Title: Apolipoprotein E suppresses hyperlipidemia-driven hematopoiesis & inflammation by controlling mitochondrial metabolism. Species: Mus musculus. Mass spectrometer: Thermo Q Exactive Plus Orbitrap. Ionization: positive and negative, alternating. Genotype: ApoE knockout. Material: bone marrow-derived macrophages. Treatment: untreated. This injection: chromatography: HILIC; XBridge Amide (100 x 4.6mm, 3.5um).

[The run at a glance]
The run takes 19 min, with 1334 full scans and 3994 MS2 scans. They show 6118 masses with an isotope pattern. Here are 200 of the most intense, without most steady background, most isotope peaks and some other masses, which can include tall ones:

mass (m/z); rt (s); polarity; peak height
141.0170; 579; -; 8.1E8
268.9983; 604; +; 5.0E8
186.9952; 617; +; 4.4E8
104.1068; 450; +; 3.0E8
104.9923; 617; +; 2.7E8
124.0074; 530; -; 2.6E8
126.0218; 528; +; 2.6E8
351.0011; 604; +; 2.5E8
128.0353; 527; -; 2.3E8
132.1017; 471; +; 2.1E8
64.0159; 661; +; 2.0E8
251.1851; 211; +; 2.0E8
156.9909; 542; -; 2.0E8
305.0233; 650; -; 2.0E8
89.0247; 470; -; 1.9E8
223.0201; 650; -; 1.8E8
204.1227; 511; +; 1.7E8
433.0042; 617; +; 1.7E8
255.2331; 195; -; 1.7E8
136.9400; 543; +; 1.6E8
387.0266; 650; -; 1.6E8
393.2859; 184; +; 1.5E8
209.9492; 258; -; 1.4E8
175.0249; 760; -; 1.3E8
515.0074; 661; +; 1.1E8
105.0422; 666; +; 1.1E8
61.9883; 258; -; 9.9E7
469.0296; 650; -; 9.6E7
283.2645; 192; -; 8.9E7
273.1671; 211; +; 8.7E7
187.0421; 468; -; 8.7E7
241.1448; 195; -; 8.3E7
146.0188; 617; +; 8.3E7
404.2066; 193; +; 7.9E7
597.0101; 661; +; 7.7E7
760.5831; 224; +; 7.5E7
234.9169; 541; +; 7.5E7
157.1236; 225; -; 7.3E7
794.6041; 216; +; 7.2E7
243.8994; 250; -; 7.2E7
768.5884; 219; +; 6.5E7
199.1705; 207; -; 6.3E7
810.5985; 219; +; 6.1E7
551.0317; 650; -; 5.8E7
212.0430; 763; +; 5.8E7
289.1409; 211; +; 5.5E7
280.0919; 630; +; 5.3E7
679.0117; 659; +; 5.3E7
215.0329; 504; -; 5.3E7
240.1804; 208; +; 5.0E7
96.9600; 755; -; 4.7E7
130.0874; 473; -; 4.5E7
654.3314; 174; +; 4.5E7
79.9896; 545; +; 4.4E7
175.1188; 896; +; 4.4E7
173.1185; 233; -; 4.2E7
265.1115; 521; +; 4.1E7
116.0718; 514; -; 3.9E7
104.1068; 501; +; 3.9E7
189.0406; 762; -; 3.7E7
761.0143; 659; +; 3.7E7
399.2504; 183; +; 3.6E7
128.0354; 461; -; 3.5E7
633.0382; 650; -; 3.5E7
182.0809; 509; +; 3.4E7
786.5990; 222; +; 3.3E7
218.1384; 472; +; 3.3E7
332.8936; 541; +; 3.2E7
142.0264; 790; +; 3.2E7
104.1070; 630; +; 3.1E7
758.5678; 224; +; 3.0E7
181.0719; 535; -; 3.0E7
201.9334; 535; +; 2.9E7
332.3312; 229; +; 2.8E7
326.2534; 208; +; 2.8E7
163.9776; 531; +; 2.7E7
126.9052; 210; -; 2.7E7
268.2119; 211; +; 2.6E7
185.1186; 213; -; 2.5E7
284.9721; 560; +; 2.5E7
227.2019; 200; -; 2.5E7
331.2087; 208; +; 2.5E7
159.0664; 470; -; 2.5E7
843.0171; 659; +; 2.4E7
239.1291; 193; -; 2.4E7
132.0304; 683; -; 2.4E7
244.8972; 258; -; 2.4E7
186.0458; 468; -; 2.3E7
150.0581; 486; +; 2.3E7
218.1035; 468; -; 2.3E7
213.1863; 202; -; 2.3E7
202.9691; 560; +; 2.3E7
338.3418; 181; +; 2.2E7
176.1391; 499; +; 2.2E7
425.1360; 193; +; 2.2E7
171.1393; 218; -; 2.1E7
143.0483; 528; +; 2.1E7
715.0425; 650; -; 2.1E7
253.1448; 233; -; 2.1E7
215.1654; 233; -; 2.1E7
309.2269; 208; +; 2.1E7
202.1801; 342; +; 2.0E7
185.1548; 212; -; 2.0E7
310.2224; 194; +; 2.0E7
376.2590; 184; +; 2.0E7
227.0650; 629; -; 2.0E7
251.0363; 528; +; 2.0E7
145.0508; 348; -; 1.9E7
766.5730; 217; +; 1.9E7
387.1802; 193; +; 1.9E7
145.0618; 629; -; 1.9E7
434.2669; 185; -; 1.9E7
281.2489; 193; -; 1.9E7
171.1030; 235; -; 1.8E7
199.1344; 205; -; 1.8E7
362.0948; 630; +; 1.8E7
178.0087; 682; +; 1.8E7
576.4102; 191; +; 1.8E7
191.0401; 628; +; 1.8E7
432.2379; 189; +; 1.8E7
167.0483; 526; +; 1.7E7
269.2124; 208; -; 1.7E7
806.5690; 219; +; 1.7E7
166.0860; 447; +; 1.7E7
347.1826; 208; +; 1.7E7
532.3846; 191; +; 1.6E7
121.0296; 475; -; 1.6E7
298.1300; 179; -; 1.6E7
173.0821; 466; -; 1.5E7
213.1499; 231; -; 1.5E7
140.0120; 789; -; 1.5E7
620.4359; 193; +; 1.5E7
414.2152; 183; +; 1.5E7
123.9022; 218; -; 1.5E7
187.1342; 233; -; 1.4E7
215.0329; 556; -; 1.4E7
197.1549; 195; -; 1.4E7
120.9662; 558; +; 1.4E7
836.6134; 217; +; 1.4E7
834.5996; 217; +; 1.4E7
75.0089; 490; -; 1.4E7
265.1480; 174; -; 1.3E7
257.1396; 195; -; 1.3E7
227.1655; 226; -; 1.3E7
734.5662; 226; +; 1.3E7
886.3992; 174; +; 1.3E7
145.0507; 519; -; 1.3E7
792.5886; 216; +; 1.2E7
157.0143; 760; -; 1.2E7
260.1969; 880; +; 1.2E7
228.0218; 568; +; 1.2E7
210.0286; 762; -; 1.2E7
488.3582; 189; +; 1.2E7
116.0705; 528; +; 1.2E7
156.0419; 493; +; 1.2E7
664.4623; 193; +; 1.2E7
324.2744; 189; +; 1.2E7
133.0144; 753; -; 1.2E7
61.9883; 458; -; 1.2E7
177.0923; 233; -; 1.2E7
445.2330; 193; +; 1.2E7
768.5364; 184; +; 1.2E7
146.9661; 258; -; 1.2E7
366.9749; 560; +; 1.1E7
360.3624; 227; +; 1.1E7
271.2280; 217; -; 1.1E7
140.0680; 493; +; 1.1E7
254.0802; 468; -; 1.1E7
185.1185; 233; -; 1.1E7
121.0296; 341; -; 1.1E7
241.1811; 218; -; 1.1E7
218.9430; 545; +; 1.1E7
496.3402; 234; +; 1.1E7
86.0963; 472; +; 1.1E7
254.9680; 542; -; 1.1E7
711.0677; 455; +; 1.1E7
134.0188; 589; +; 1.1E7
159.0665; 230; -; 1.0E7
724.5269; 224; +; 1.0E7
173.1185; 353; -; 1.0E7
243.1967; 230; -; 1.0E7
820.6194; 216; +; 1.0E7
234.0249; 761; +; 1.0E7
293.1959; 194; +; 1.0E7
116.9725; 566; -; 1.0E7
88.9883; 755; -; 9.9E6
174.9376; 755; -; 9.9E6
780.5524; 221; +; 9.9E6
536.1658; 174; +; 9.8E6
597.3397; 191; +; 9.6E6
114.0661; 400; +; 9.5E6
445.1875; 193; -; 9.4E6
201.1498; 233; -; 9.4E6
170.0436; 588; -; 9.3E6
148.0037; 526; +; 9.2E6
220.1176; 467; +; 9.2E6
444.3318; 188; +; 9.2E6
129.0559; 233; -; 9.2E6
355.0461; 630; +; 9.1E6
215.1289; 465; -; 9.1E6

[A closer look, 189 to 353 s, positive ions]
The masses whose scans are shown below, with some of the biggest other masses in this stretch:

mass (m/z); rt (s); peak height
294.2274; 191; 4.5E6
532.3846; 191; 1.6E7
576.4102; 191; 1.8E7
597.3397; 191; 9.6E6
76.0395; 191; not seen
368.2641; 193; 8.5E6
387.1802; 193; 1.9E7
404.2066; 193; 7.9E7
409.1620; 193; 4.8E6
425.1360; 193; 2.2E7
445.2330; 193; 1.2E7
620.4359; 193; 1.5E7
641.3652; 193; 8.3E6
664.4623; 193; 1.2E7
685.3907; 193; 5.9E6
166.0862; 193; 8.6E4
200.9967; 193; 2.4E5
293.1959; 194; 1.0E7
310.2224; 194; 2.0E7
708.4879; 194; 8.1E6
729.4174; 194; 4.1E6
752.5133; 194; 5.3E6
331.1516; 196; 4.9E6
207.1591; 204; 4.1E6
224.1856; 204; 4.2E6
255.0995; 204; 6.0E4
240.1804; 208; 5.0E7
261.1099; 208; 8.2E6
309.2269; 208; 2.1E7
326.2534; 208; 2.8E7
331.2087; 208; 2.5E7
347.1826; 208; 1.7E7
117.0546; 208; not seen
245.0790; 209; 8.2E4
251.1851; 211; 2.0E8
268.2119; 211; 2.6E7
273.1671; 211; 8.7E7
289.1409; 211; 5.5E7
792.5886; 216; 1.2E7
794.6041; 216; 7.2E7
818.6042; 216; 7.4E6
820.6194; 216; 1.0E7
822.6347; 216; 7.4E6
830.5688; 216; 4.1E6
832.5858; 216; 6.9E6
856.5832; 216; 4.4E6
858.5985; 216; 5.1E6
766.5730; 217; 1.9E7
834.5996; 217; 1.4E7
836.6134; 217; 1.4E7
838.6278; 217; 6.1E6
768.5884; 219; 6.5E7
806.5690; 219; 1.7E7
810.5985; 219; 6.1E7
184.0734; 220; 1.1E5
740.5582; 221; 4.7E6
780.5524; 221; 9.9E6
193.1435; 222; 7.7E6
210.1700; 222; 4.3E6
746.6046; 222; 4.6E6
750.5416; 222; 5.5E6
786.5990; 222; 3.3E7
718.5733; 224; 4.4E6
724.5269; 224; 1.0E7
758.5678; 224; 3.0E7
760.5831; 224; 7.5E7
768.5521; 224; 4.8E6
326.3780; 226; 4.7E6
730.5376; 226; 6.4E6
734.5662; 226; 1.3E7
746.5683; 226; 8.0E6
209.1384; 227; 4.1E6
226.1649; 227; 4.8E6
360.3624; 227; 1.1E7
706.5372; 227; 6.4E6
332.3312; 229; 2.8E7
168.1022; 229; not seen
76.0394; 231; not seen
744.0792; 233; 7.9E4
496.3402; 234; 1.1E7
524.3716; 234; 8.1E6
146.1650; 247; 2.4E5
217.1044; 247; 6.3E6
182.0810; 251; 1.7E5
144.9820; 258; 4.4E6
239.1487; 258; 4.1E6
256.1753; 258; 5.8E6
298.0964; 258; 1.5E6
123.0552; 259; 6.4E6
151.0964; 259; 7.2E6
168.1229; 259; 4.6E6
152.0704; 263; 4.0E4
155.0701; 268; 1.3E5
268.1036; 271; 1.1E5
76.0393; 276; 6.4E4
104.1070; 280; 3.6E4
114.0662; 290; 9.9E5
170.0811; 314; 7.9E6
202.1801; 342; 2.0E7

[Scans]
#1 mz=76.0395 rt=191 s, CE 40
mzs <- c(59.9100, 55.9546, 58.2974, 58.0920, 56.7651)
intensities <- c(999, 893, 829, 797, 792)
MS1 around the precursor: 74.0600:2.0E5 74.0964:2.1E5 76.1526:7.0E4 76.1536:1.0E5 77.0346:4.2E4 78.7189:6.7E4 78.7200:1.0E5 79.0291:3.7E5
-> Ion formula probably C2H6NO2+. A better scan would help confirm this. Some main peaks are unassigned, so the spectrum may be mixed.

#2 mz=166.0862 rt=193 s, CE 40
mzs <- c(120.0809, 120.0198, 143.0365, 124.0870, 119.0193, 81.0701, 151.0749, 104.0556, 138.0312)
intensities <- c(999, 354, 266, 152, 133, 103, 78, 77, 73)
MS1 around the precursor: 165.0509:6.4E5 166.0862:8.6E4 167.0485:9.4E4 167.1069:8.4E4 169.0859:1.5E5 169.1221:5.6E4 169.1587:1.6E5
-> Tentatively Phenylalanine, NC(Cc1ccccc1)C(=O)O or a related isomer (C9H11NO2, [M+H]+). Confidence 0.70.
Assigned peaks:
- m/z 81.0701 C6H9+ loss of C3H3NO2
- m/z 120.0198 C7H4O2+•
- m/z 120.0809 C8H10N+ loss of CH2O2
Candidates for C9H11NO2 [M+H]+, with the chance of each:
- Phenylalanine, NC(Cc1ccccc1)C(=O)O 0.44
- something else 0.56

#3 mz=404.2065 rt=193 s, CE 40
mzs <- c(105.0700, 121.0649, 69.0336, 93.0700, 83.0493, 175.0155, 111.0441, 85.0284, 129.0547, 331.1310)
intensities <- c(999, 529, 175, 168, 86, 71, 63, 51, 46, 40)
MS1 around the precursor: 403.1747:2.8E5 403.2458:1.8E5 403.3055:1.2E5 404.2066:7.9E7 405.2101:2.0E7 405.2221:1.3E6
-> Ion C22H30NO6+, likely [M+NH4]+ of C22H26O6; structure open. Confidence 0.97.
Assigned peaks:
- m/z 69.0336 C4H5O+
- m/z 83.0493 C5H7O+
- m/z 85.0284 C4H5O2+
- m/z 93.0700 C7H9+
- m/z 105.0700 C8H9+
- m/z 111.0441 C6H7O2+
- m/z 121.0649 C8H9O+
- m/z 129.0547 C6H9O3+
Candidates for C22H26O6 [M+NH4]+, with the chance of each:
- Cc1ccc(C2OC3COC(c4ccc(C)cc4)OC3C(C(O)CO)O2)cc1 0.41
- Cc1ccc(C2OCC(C(O)C(O)C3COC(c4ccc(C)cc4)O3)O2)cc1 0.09
- Cc1ccccc1C1OC2COC(c3ccccc3C)OC2C(C(O)CO)O1 0.04
- Cc1ccc(C2OCC(C3OC(c4ccc(C)cc4)OC3C(O)CO)O2)cc1 0.03
- something else 0.43

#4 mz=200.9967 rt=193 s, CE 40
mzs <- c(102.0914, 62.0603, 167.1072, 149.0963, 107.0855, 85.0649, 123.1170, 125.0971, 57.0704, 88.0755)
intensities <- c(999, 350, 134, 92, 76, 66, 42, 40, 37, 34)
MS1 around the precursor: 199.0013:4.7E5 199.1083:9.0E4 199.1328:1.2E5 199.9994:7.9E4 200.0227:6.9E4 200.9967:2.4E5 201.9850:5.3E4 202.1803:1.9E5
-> Unassigned.

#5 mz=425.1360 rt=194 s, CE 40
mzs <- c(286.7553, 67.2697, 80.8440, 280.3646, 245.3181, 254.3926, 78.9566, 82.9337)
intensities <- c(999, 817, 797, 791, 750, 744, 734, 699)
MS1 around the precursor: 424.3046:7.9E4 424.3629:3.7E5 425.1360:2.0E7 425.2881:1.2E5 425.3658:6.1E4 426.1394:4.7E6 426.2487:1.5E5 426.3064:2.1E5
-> Comes out with scan 3, and the two masses fit one molecule, C22H26O6, as [M+NH4]+ there and [M+K]+ here. That would make the ion C22H26KO6+.

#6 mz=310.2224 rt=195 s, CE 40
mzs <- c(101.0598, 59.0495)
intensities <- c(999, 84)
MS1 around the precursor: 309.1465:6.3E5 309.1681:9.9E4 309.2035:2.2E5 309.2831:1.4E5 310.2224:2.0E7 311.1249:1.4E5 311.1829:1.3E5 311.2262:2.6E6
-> Ion formula probably C14H32NO6+. Confidence 0.82.
Assigned peaks:
- m/z 59.0495 C3H7O+
- m/z 101.0598 C5H9O2+

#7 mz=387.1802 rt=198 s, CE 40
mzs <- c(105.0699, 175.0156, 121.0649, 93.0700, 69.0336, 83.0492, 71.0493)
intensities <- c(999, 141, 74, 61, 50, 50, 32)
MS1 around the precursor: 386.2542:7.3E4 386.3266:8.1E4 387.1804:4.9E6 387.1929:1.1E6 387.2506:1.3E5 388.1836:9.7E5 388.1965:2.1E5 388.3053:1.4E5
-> Appears at about the same time as scan 3, and together they fit one molecule, C22H26O6, as [M+NH4]+ there and [M+H]+ here. The ion is then C22H27O6+.
Assigned peaks:
- m/z 69.0336 C4H5O+
- m/z 83.0492 C5H7O+
- m/z 93.0700 C7H9+
- m/z 105.0699 C8H9+
- m/z 121.0649 C8H9O+
Candidates for C22H26O6 [M+H]+, with the chance of each:
- Cc1ccc(C2OC3COC(c4ccc(C)cc4)OC3C(C(O)CO)O2)cc1 0.51
- Cc1ccc(C2OCC(C(O)C(O)C3COC(c4ccc(C)cc4)O3)O2)cc1 0.05
- something else 0.44

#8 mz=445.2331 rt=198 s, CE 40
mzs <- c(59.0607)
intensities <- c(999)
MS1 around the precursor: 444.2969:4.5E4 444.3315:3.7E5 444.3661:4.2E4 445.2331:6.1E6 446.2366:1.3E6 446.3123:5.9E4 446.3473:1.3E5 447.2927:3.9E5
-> Ion formula probably C24H33N2O6+. Another ion of the same compound would help confirm this. Confidence 0.72.
Assigned peaks:
- m/z 59.0607 C2H7N2+

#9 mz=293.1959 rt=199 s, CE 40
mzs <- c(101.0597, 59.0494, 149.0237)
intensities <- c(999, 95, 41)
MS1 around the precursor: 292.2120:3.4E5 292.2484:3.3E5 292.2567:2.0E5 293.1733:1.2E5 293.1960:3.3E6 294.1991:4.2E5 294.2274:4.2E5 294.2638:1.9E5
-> Comes out with scan 6, and the two masses fit one molecule, C14H28O6, as [M+NH4]+ there and [M+H]+ here. That would make the ion C14H29O6+.
Assigned peaks:
- m/z 59.0494 C3H7O+
- m/z 101.0597 C5H9O2+

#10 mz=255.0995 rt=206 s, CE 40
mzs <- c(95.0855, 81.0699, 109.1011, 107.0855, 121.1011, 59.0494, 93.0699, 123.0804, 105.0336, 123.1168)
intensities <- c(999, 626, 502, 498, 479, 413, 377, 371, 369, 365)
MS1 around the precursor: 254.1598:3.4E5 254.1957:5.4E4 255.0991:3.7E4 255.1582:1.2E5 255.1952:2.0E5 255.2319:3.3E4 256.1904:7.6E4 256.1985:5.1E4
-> Low-mass fragments fit 123.0804 C8H11O+, 121.1011 C9H13+, 109.1011 C8H13+, 107.0855 C8H11+, 95.0855 C7H11+, 93.0699 C7H9+, 81.0699 C6H9+, 59.0494 C3H7O+. The spectrum may be mixed.

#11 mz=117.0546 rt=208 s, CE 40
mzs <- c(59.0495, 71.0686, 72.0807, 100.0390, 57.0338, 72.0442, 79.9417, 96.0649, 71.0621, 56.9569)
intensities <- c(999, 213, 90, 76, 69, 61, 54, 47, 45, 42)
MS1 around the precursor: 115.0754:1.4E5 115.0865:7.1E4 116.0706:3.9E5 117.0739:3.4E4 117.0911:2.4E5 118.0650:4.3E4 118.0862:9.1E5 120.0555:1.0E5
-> Ion formula C5H9O3+; adduct and structure open. Confidence 0.99.
Assigned peaks:
- m/z 57.0338 C3H5O+ loss of C2H4O2
- m/z 59.0495 C3H7O+ loss of C2H2O2

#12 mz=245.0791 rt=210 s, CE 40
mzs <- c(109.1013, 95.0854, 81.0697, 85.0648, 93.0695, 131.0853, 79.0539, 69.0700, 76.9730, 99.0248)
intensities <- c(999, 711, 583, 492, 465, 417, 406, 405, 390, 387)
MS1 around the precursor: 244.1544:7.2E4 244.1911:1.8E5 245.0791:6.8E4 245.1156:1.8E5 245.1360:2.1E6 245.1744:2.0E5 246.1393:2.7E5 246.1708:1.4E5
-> Ion formula probably C12H14NaO4+. A better scan would help confirm this. Confidence 0.73. The spectrum may be mixed.
Assigned peaks:
- m/z 69.0700 C5H9+
- m/z 79.0539 C6H7+
- m/z 81.0697 C6H9+
- m/z 85.0648 C5H9O+
- m/z 93.0695 C7H9+
- m/z 95.0854 C7H11+
- m/z 109.1013 C8H13+
- m/z 131.0853 C10H11+
Candidates for C12H14O4 [M+Na]+, with the chance of each:
- dimecrotic acid, COc1ccc(C(C)=CC(=O)O)c(OC)c1 0.21
- something else 0.79

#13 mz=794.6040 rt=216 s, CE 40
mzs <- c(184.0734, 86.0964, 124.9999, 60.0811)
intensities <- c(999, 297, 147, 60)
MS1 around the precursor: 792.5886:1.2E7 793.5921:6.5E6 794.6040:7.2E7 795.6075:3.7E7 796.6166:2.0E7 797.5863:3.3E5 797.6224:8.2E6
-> ether phosphatidylcholine; PC O-38:5; C46H84NO7P; [M+H]+.
Assigned peaks:
- m/z 60.0811 C3H10N+
- m/z 86.0964 C5H12N+
- m/z 124.9999 C2H6O4P+
- m/z 184.0734 C5H15NO4P+

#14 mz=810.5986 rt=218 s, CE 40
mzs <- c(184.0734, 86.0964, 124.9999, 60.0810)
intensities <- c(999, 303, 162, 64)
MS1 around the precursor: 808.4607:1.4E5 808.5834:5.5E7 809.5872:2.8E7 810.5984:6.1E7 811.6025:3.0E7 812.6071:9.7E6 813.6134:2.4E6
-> Level 3: PC 38:4 | C46H84NO8P | [M+H]+.
Assigned peaks:
- m/z 60.0810 C3H10N+
- m/z 86.0964 C5H12N+
- m/z 124.9999 C2H6O4P+
- m/z 184.0734 C5H15NO4P+

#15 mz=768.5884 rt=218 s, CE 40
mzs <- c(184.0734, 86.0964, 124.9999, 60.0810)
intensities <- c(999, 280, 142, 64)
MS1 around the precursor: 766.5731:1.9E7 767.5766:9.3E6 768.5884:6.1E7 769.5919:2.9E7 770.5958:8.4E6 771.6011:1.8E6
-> Level 3: PC O-36:4 | C44H82NO7P | [M+H]+. Only the total of carbons and double bonds is known.
Assigned peaks:
- m/z 60.0810 C3H10N+
- m/z 86.0964 C5H12N+
- m/z 124.9999 C2H6O4P+
- m/z 184.0734 C5H15NO4P+

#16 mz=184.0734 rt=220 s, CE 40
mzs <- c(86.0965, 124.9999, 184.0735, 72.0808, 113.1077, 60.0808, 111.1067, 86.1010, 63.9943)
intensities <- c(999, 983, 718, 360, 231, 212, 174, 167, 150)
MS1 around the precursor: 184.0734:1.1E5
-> Ion formula C5H15NO4P+; adduct and structure open. May be an in-source fragment. Confidence 1.00.
Assigned peaks:
- m/z 60.0808 C3H10N+
- m/z 72.0808 C4H10N+
- m/z 86.0965 C5H12N+ loss of H3PO4
- m/z 124.9999 C2H6O4P+ loss of C3H9N
- m/z 184.0735 C5H15NO4P+ precursor

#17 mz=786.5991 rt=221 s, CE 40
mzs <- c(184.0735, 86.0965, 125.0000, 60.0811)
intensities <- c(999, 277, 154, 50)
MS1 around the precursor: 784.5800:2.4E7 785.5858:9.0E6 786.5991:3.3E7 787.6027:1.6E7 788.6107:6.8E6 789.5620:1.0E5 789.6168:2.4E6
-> PC 36:2, C44H84NO8P, [M+H]+; phosphatidylcholine by its class-specific fragments.
Assigned peaks:
- m/z 60.0811 C3H10N+
- m/z 86.0965 C5H12N+
- m/z 125.0000 C2H6O4P+
- m/z 184.0735 C5H15NO4P+

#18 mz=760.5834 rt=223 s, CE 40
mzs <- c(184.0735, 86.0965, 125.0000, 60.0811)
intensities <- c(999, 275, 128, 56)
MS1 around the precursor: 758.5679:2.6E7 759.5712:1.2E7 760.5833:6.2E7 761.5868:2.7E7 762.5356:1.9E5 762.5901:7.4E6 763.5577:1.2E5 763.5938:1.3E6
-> PC 34:1, C42H82NO8P, [M+H]+; phosphatidylcholine by its class-specific fragments.
Assigned peaks:
- m/z 60.0811 C3H10N+
- m/z 86.0965 C5H12N+
- m/z 125.0000 C2H6O4P+
- m/z 184.0735 C5H15NO4P+

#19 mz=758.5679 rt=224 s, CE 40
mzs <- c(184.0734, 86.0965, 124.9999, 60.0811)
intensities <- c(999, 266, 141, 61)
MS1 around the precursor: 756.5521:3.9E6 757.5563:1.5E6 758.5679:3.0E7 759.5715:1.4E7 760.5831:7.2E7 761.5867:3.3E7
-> Level 3: PC 34:2 | C42H80NO8P | [M+H]+.
Assigned peaks:
- m/z 60.0811 C3H10N+
- m/z 86.0965 C5H12N+
- m/z 124.9999 C2H6O4P+
- m/z 184.0734 C5H15NO4P+

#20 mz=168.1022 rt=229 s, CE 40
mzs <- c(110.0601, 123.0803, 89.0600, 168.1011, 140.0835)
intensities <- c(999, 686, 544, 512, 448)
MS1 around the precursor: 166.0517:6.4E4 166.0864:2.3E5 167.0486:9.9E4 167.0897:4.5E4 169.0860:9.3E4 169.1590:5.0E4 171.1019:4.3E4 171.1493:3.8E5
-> Ion C9H14NO2+, likely [M+H]+ of C9H13NO2; structure open. Confidence 0.93.
Assigned peaks:
- m/z 110.0601 C6H8NO+ loss of C3H6O
- m/z 123.0803 C8H11O+ loss of CH3NO
- m/z 168.1011 C9H14NO2+ precursor

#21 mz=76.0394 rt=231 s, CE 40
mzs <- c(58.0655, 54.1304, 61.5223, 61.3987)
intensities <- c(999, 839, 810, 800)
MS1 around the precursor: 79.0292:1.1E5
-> Ion formula probably C2H6NO2+. A better scan would help confirm this. Some main peaks are unassigned, so the spectrum may be mixed.

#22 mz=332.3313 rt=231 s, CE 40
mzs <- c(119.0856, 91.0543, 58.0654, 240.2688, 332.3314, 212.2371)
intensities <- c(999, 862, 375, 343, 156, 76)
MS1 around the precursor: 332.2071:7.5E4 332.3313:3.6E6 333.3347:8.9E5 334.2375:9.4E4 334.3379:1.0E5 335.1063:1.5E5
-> Ion formula probably C23H42N+. Confidence 0.79.
Assigned peaks:
- m/z 58.0654 C3H8N+
- m/z 91.0543 C7H7+
- m/z 119.0856 C9H11+
- m/z 212.2371 C14H30N+
- m/z 240.2688 C16H34N+ loss of C7H8
- m/z 332.3314 C23H42N+ precursor

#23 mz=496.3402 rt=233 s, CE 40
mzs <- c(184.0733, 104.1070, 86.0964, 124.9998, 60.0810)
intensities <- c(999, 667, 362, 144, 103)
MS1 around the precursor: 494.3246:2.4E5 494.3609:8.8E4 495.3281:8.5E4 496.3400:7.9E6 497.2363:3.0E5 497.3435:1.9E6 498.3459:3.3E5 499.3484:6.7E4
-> lysophosphatidylcholine; LPC 16:0; C24H50NO7P; [M+H]+. The spectrum gives chain length, not branching or attachment site.
Assigned peaks:
- m/z 60.0810 C3H10N+
- m/z 86.0964 C5H12N+
- m/z 104.1070 C5H14NO+
- m/z 124.9998 C2H6O4P+
- m/z 184.0733 C5H15NO4P+

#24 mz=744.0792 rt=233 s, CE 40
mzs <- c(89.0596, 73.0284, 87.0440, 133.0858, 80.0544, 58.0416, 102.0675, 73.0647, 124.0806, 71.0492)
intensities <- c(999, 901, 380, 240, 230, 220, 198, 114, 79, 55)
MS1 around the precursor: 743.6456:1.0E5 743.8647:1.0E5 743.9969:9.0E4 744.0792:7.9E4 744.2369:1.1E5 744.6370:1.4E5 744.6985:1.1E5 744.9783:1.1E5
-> Low-mass fragments fit 133.0858 C6H13O3+, 89.0596 C4H9O2+, 87.0440 C4H7O2+, 73.0647 C4H9O+, 73.0284 C3H5O2+, 71.0492 C4H7O+. The spectrum may be mixed.

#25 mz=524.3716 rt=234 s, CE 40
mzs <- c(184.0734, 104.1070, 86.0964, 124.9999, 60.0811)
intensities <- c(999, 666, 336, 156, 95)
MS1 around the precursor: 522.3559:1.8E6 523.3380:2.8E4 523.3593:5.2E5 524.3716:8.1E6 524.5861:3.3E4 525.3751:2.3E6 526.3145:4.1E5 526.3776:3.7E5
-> lysophosphatidylcholine; LPC 18:0; C26H54NO7P; [M+H]+. Branching and the place of the chain on the backbone are not determined.
Assigned peaks:
- m/z 60.0811 C3H10N+
- m/z 86.0964 C5H12N+
- m/z 104.1070 C5H14NO+
- m/z 124.9999 C2H6O4P+
- m/z 184.0734 C5H15NO4P+

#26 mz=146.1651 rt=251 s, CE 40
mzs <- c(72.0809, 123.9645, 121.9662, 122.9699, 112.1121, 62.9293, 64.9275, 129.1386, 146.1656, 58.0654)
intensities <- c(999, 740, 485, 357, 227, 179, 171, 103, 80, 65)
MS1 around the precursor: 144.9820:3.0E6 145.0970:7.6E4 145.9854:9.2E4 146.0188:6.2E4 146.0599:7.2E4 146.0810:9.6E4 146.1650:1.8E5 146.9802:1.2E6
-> Ion formula C7H20N3+; adduct and structure open. A better scan would help confirm this. Some main peaks are unassigned, so the spectrum may be mixed. The spectrum may be mixed.

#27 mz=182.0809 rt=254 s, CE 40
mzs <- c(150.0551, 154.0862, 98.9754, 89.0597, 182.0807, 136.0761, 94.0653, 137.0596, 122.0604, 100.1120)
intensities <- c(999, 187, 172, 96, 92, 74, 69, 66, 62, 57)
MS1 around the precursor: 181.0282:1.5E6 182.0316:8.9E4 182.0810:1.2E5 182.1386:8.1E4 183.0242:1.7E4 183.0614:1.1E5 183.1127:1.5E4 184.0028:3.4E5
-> Ion C9H12NO3+, likely [M+H]+ of C9H11NO3; structure open. Confidence 0.85. The spectrum may be mixed.
Assigned peaks:
- m/z 89.0597 C4H9O2+ loss of C5H3NO
- m/z 94.0653 C6H8N+ loss of C3H4O3
- m/z 122.0604 C7H8NO+ loss of C2H4O2
- m/z 136.0761 C8H10NO+ loss of CH2O2
- m/z 137.0596 C8H9O2+ loss of CH3NO
- m/z 150.0551 C8H8NO2+ loss of CH4O
- m/z 154.0862 C8H12NO2+ loss of CO
- m/z 182.0807 C9H12NO3+ precursor

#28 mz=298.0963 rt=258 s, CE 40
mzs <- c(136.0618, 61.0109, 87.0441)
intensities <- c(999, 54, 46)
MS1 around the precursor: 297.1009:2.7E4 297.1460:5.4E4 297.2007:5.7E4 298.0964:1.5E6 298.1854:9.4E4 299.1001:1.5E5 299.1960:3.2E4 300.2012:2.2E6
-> Level 2: 5'-methylthioadenosine | C11H15N5O3S | [M+H]+ | CSCC1OC(n2cnc3c(N)ncnc32)C(O)C1O Isomers are not excluded. Compound class: Nucleosides, nucleotides, and analogues / 5-deoxyribonucleosides.
Assigned peaks:
- m/z 61.0109 C2H5S+
- m/z 136.0618 C5H6N5+ protonated adenine

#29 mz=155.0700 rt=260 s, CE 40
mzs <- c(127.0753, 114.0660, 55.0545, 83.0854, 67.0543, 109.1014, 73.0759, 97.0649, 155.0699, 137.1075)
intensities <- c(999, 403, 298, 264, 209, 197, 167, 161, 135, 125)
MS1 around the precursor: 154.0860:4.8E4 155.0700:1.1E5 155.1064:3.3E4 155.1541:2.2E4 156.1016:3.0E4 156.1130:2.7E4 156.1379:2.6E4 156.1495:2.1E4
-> Ion formula C8H11O3+; adduct and structure open. Confidence 0.95.
Assigned peaks:
- m/z 55.0545 C4H7+
- m/z 67.0543 C5H7+ loss of C3H4O3
- m/z 83.0854 C6H11+ loss of C2O3
- m/z 97.0649 C6H9O+ loss of C2H2O2
- m/z 127.0753 C7H11O2+ loss of CO
- m/z 155.0699 C8H11O3+ precursor

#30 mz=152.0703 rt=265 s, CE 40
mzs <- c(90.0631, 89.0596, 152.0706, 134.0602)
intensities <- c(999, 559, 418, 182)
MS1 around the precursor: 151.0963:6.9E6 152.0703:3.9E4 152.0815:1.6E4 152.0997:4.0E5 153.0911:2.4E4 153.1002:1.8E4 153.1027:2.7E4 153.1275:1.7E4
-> Ion C8H10NO2+, likely [M+H]+ of C8H9NO2; structure open. The spectrum may be mixed.

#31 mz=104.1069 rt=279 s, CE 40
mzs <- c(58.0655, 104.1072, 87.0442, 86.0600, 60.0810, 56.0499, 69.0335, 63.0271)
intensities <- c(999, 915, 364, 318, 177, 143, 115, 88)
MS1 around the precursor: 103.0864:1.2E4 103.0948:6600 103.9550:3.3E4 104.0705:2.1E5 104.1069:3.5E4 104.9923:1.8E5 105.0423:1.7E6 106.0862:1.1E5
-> [M]+ of C5H14NO; probably Choline, C[N+](C)(C)CCO or a near isomer. Confidence 0.80. Class: Organonitrogen compounds. The spectrum may be mixed.
Assigned peaks:
- m/z 56.0499 C3H6N+
- m/z 58.0655 C3H8N+ loss of C2H6O
- m/z 60.0810 C3H10N+ loss of C2H4O
- m/z 104.1072 C5H14NO+ precursor
Candidates for C5H14NO [M]+, with the chance of each:
- Choline, C[N+](C)(C)CCO 0.47
- something else 0.53

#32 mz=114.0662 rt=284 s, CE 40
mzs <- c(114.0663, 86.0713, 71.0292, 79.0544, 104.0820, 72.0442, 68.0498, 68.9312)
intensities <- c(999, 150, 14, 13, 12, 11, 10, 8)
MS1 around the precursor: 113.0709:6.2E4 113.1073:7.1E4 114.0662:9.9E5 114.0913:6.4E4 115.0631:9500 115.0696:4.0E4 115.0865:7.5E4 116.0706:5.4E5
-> Tentatively Creatinine, CN1CC(=O)NC1=N or a related isomer (C4H7N3O, [M+H]+). Confidence 0.52.
Assigned peaks:
- m/z 72.0442 C3H6NO+ loss of CH2N2
- m/z 86.0713 C3H8N3+ loss of CO
- m/z 114.0663 C4H8N3O+ precursor
Candidates, with the chance of each:
- Creatinine, CN1CC(=O)NC1=N as [M+H]+ 0.26
- Creatine, CN(CC(=O)O)C(=N)N as [M+H-H2O]+ 0.07
- something else 0.67

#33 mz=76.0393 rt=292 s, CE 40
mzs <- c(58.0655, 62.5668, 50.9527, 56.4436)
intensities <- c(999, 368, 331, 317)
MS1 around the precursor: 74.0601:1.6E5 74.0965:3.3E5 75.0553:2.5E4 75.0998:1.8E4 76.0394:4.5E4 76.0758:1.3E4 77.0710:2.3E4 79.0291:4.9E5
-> Ion formula C2H6NO2+; adduct and structure open. A better scan would help confirm this. Some main peaks are unassigned, so the spectrum may be mixed.

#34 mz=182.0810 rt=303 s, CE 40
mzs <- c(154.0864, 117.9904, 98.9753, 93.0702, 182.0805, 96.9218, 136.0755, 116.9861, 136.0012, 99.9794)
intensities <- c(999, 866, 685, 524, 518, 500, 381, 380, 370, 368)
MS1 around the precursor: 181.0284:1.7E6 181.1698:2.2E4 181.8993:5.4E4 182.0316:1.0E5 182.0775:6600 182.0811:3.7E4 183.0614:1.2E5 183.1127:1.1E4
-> Ion formula probably C9H12NO3+. A better scan would help confirm this. Some main peaks are unassigned, so the spectrum may be mixed. The spectrum may be mixed.

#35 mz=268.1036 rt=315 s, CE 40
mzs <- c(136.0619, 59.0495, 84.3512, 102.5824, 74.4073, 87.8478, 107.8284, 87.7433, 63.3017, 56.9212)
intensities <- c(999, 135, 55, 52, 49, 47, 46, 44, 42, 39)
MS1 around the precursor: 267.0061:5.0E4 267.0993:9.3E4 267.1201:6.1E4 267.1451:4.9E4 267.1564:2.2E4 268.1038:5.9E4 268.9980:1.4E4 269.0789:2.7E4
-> Ion formula C10H14N5O4+; adduct and structure open. Confidence 0.92.
Assigned peaks:
- m/z 59.0495 C3H7O+
- m/z 136.0619 C5H6N5+
Candidates for C10H13N5O4 [M+H]+, with the chance of each:
- Adenosine, Nc1ncnc2c1ncn2C1OC(CO)C(O)C1O 0.27
- 2-(hydroxymethyl)-5-(2-imino-1H-purin-9-yl)oxolane-3,4-diol, N=c1nc2c(c[nH]1)ncn2C1OC(CO)C(O)C1O 0.04
- something else 0.69

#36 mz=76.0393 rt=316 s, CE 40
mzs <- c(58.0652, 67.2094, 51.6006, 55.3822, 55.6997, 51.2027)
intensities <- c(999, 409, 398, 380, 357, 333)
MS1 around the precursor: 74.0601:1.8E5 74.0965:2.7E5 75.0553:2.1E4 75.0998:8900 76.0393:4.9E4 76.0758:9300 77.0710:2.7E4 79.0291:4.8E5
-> Ion formula probably C2H6NO2+. A better scan would help confirm this. Some main peaks are unassigned, so the spectrum may be mixed.

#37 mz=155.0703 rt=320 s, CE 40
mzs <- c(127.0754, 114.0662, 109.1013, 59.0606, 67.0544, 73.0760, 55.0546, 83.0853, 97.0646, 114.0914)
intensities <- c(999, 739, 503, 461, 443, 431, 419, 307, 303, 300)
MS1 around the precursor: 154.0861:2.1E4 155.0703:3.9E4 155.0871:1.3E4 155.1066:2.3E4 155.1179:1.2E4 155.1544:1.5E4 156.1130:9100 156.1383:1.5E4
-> Ion formula probably C8H11O3+. The spectrum may be mixed.

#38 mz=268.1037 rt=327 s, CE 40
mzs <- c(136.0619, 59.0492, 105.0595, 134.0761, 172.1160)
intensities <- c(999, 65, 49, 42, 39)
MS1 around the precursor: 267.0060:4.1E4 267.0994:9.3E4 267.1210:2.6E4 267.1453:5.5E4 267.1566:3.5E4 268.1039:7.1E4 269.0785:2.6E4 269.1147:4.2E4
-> Ion formula C10H14N5O4+; adduct and structure open. Confidence 0.92.
Assigned peaks:
- m/z 59.0492 C3H7O+
- m/z 136.0619 C5H6N5+
Candidates for C10H13N5O4 [M+H]+, with the chance of each:
- Adenosine, Nc1ncnc2c1ncn2C1OC(CO)C(O)C1O 0.30
- 2-(hydroxymethyl)-5-(2-imino-1H-purin-9-yl)oxolane-3,4-diol, N=c1nc2c(c[nH]1)ncn2C1OC(CO)C(O)C1O 0.05
- something else 0.65

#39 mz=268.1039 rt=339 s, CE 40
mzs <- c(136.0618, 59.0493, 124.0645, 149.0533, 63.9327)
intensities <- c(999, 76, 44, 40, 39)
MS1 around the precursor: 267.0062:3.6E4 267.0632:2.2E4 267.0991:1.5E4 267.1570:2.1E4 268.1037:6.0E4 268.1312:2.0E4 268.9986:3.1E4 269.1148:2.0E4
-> Ion C10H14N5O4+, likely [M+H]+ of C10H13N5O4; structure open. Confidence 0.71.
Assigned peaks:
- m/z 59.0493 C3H7O+
- m/z 136.0618 C5H6N5+
Candidates for C10H13N5O4 [M+H]+, with the chance of each:
- Adenosine, Nc1ncnc2c1ncn2C1OC(CO)C(O)C1O 0.30
- 2-(hydroxymethyl)-5-(2-imino-1H-purin-9-yl)oxolane-3,4-diol, N=c1nc2c(c[nH]1)ncn2C1OC(CO)C(O)C1O 0.06
- something else 0.64

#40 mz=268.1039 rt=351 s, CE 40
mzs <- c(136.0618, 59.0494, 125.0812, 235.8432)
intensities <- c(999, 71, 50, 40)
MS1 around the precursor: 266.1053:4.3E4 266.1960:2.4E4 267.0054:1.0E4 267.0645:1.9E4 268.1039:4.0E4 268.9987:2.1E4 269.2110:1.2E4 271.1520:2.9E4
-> Ion formula C10H14N5O4+; adduct and structure open. Confidence 0.97.
Assigned peaks:
- m/z 59.0494 C3H7O+
- m/z 136.0618 C5H6N5+
Candidates for C10H13N5O4 [M+H]+, with the chance of each:
- Adenosine, Nc1ncnc2c1ncn2C1OC(CO)C(O)C1O 0.30
- 2-(hydroxymethyl)-5-(2-imino-1H-purin-9-yl)oxolane-3,4-diol, N=c1nc2c(c[nH]1)ncn2C1OC(CO)C(O)C1O 0.06
- something else 0.64

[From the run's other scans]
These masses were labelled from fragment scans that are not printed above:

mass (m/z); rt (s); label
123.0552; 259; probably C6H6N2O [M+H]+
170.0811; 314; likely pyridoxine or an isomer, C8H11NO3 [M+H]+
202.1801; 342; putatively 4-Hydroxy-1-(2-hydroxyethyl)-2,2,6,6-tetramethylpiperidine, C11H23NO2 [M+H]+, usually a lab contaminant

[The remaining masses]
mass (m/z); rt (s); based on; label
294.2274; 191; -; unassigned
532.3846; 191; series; likely a PEG-type polymer or detergent, in a series with steps of C2H4O
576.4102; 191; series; likely a PEG-type polymer or detergent, in a series with steps of C2H4O
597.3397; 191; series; likely a PEG-type polymer or detergent, in a series with steps of C2H4O
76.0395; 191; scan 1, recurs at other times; tentatively C2H6NO2+ (the spectrum may be mixed) (not in the survey scan, so doubtful) (perhaps background, or a peak's tail)
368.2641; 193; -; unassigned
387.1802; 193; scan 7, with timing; probably [M+H]+ of the molecule that gives 404.2066 (C22H26O6)
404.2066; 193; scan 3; probably C22H26O6 [M+NH4]+
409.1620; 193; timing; probably [M+Na]+ of the molecule that gives 404.2066 (C22H26O6)
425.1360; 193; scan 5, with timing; probably [M+K]+ of the molecule that gives 404.2066 (C22H26O6)
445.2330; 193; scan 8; tentatively C24H33N2O6+
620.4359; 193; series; likely a PEG-type polymer or detergent, in a series with steps of C2H4O
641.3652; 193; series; likely a PEG-type polymer or detergent, in a series with steps of C2H4O
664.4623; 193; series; likely a PEG-type polymer or detergent, in a series with steps of C2H4O
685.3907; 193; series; likely a PEG-type polymer or detergent, in a series with steps of C2H4O
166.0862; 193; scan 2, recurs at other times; tentatively Phenylalanine or an isomer, C9H11NO2 [M+H]+ (perhaps background, or a peak's tail)
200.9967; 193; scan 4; unassigned
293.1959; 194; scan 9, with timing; probably [M+H]+ of the molecule that gives 310.2224 (tentatively C14H28O6)
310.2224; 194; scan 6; tentatively C14H32NO6+, which with 293.1959 and 331.1516 fits [M+NH4]+ of C14H28O6
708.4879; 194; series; likely a PEG-type polymer or detergent, in a series with steps of C2H4O
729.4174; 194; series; likely a PEG-type polymer or detergent, in a series with steps of C2H4O
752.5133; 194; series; likely a PEG-type polymer or detergent, in a series with steps of C2H4O
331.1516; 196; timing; probably [M+K]+ of the molecule that gives 310.2224 (tentatively C14H28O6)
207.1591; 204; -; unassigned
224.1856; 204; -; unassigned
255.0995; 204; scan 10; unassigned
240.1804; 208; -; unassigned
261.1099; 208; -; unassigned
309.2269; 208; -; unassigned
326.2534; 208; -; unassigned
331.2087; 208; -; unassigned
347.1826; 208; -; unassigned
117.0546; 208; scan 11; C5H9O3+ (not in the survey scan, so doubtful)
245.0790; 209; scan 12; tentatively C12H14NaO4+ (the spectrum may be mixed)
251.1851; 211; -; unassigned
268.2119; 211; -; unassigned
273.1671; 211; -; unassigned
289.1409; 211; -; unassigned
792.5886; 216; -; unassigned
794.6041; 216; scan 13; PC O-38:5, C46H84NO7P [M+H]+
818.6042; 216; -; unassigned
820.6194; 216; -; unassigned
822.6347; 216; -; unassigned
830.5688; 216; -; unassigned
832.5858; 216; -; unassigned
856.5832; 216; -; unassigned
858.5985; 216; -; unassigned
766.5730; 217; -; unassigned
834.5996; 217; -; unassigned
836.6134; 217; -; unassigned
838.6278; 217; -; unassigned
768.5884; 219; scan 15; PC O-36:4, C44H82NO7P [M+H]+
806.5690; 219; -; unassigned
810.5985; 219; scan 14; PC 38:4, C46H84NO8P [M+H]+
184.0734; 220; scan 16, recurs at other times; C5H15NO4P+ (perhaps background, or a peak's tail)
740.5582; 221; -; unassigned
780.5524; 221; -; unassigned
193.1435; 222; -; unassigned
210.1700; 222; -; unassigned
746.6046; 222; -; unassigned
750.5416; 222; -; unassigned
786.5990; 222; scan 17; PC 36:2, C44H84NO8P [M+H]+
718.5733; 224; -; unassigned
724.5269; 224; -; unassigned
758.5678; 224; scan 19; PC 34:2, C42H80NO8P [M+H]+
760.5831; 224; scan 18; PC 34:1, C42H82NO8P [M+H]+
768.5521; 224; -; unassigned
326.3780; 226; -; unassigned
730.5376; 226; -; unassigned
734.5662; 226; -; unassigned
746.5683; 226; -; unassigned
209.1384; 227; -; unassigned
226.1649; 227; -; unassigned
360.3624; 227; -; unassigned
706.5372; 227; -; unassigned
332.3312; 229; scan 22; tentatively C23H42N+
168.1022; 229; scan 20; probably C9H13NO2 [M+H]+ (not in the survey scan, so doubtful)
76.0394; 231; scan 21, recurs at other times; tentatively C2H6NO2+ (the spectrum may be mixed) (not in the survey scan, so doubtful) (perhaps background, or a peak's tail)
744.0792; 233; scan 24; unassigned
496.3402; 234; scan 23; LPC 16:0, C24H50NO7P [M+H]+
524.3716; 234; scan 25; LPC 18:0, C26H54NO7P [M+H]+
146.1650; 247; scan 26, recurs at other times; probably C7H20N3+ (the spectrum may be mixed) (perhaps background, or a peak's tail)
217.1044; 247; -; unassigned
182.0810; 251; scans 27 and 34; probably C9H11NO3 [M+H]+ (the spectrum may be mixed)
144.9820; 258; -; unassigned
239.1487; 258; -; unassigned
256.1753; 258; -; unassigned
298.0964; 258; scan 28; putatively 5'-methylthioadenosine, C11H15N5O3S [M+H]+
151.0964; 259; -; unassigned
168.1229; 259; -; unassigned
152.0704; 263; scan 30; probably C8H9NO2 [M+H]+ (the spectrum may be mixed)
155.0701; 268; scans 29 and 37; C8H11O3+
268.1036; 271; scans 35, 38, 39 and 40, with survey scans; probably an isotope peak of 266.1053, and not the ion that its scan alone suggests
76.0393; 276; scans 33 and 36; probably C2H6NO2+ (the spectrum may be mixed)
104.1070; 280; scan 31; likely Choline or an isomer, C5H14NO [M]+ (the spectrum may be mixed)
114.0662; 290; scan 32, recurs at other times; tentatively Creatinine or an isomer, C4H7N3O [M+H]+ (perhaps background, or a peak's tail)

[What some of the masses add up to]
- At 193 s, 4 masses probably come from one molecule, C22H26O6: 404.2066 [M+NH4]+, 387.1802 [M+H]+, 409.1620 [M+Na]+ and 425.1360 [M+K]+.
- At 194 s, 3 masses probably come from one molecule, C14H28O6: 310.2224 [M+NH4]+, 293.1959 [M+H]+ and 331.1516 [M+K]+.